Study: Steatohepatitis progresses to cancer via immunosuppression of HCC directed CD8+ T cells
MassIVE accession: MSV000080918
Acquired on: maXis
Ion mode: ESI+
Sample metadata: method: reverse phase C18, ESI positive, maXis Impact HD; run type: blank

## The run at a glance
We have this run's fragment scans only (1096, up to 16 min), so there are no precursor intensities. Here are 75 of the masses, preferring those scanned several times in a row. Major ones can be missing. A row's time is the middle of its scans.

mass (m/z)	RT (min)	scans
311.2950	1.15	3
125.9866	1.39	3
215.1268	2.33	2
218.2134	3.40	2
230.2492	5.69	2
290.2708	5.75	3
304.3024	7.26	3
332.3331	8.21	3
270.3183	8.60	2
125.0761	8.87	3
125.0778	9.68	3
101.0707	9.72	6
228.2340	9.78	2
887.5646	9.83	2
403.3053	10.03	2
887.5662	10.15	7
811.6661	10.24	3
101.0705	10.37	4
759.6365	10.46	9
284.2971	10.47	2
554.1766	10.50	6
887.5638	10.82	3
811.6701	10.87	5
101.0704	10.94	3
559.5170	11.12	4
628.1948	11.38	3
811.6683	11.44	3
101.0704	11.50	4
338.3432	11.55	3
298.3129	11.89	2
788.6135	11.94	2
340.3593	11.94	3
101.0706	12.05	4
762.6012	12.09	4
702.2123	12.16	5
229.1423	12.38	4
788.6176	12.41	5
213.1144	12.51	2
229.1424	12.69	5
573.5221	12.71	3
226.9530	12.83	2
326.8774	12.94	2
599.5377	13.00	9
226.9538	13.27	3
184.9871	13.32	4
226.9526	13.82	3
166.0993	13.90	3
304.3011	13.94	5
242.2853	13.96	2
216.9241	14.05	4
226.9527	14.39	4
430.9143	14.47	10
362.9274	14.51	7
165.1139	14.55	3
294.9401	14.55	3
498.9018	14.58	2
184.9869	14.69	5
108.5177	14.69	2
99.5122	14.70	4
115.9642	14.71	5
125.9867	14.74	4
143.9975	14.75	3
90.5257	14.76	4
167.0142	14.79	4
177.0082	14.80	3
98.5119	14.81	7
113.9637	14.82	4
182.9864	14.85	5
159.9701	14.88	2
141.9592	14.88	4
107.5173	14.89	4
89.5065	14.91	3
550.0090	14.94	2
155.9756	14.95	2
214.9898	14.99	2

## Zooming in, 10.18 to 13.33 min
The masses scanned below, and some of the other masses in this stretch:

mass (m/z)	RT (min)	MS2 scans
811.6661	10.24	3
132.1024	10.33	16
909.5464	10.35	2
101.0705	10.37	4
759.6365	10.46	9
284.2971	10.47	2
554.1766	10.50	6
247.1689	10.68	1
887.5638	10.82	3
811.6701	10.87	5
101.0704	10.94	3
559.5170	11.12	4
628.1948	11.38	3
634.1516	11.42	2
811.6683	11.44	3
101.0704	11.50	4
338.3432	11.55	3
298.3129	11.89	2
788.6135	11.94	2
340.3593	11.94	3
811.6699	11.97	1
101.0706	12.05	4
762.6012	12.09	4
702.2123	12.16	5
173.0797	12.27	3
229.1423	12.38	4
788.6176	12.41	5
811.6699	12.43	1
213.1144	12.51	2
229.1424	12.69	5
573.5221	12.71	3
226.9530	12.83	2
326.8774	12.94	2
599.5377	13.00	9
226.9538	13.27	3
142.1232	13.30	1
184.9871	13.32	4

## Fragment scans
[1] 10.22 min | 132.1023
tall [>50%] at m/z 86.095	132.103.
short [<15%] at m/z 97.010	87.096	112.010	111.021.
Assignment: [M+H]+ of C6H13NO2; a weak lead is Leucine, CC(C)CC(N)C(=O)O or something close to it.

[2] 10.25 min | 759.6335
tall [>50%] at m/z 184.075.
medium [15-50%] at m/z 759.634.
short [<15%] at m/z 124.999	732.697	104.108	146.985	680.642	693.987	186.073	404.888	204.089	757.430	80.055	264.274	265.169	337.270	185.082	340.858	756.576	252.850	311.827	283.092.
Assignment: Probably SM 38:1;O2, C43H87N2O6P, as [M+H]+.

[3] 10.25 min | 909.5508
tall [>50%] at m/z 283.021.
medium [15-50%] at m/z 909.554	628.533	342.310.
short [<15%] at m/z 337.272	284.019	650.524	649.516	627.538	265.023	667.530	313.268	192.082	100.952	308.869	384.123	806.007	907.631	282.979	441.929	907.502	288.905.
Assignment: A weak lead: PI O-38:5;O, C47H83O13P, [M+Na]+.

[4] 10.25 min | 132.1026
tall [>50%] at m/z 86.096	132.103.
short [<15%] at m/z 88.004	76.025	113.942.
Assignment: Mass differences fit CH2O2 to 86.096. C6H14NO2+; most likely C6H13NO2 as [M+H]+. No structure assigned.
Structure candidates for C6H13NO2 [M+H]+, most likely first: Isoleucine, CCC(C)C(N)C(=O)O 26% | Leucine, CC(C)CC(N)C(=O)O 6% | none of these 68%

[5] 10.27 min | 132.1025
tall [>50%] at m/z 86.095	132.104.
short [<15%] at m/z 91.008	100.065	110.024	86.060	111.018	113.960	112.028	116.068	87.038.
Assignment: Ranked ion formulas (unconfirmed): C6H14NO2+, score 0.57. If right, neutral C6H13NO2, [M+H]+. Assuming C6H14NO2+: assigned product ions: 86.095 C5H12N+, 86.060 C4H8NO+.

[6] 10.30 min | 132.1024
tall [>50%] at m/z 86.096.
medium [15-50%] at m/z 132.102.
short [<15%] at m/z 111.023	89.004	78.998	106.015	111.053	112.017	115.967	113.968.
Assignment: Mass differences fit CH2O2 to 86.096. C6H14NO2+; most likely C6H13NO2 as [M+H]+. No structure assigned. A better scan would help confirm this.

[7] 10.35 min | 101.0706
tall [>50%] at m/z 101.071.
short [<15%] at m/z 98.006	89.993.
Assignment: The ion is C4H9N2O+. A better scan would help confirm this.

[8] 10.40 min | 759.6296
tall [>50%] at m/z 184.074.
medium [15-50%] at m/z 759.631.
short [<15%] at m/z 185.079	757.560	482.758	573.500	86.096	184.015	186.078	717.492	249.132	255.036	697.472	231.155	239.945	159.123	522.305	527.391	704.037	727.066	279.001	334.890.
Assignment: Probably SM 38:1;O2, C43H87N2O6P, as [M+H]+. A better scan would help confirm this.

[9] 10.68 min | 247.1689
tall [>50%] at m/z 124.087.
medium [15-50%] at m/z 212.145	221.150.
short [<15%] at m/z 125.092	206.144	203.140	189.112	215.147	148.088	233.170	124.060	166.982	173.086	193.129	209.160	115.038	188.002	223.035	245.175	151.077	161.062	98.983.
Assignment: Tentative composition C12H19N6+. The call may need more than this one scan.

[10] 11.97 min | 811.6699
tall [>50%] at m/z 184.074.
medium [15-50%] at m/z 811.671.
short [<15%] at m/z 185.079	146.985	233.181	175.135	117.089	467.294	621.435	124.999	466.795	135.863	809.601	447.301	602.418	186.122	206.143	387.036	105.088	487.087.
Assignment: A weak lead: SM 42:3;O2, C47H91N2O6P, [M+H]+.

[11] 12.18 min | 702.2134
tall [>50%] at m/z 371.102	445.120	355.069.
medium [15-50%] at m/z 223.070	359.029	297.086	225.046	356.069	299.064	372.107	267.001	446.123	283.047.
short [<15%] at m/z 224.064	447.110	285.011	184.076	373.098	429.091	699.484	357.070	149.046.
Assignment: Likely siloxane background ion. A better scan would help confirm this.

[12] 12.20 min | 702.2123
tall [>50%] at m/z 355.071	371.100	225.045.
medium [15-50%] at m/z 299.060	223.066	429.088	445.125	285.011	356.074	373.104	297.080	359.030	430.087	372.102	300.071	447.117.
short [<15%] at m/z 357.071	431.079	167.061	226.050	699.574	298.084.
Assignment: Likely siloxane background ion.

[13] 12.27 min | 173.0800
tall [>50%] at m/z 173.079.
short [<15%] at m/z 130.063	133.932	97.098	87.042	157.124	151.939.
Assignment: Small ions: 87.042 C4H7O2+. Ranked ion formulas (unconfirmed): C8H13O4+, score 0.23.

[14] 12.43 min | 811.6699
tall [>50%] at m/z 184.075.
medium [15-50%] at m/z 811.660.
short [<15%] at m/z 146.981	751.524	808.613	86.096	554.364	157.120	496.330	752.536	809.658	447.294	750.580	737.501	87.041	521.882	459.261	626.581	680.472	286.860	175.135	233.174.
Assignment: Probably SM 42:3;O2, C47H91N2O6P, as [M+H]+.

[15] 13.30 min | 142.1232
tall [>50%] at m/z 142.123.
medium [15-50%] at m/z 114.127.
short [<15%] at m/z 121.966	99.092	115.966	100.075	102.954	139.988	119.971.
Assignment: Mass differences fit CO to 114.127, C3H6 to 100.075. Assigned ions: 114.127 C7H16N+, 100.075 C5H10NO+. Tentative composition C8H16NO+.

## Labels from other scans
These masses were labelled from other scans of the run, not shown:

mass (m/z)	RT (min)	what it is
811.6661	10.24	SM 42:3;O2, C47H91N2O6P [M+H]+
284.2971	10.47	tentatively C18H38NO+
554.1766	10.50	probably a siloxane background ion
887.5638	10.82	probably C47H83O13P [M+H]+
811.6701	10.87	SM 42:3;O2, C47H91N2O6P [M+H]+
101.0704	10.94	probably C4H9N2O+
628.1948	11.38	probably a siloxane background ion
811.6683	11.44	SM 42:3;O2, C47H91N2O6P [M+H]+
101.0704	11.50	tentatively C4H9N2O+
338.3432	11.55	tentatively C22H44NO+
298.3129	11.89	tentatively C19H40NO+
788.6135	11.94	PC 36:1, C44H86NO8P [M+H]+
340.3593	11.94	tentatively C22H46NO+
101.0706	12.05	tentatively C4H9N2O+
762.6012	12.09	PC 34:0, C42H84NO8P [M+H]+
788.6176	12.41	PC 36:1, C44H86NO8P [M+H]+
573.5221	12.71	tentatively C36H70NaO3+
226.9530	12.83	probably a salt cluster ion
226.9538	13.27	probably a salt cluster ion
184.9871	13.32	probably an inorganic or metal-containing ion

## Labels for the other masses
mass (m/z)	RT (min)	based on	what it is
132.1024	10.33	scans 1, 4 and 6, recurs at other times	tentatively Leucine or an isomer, C6H13NO2 [M+H]+ (perhaps background, or a peak's tail)
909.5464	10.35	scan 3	tentatively PI O-38:5;O, C47H83O13P [M+Na]+
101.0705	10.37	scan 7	probably C4H9N2O+
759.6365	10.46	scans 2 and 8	likely SM 38:1;O2, C43H87N2O6P [M+H]+
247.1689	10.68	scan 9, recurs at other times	tentatively C12H19N6+ (perhaps background, or a peak's tail)
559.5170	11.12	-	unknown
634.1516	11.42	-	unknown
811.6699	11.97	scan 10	tentatively SM 42:3;O2, C47H91N2O6P [M+H]+
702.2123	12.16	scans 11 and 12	probably a siloxane background ion
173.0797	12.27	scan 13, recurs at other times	unknown (perhaps background, or a peak's tail)
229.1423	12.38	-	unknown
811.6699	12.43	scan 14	likely SM 42:3;O2, C47H91N2O6P [M+H]+
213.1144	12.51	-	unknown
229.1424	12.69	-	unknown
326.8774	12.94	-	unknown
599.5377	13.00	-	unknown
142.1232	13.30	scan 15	tentatively C8H16NO+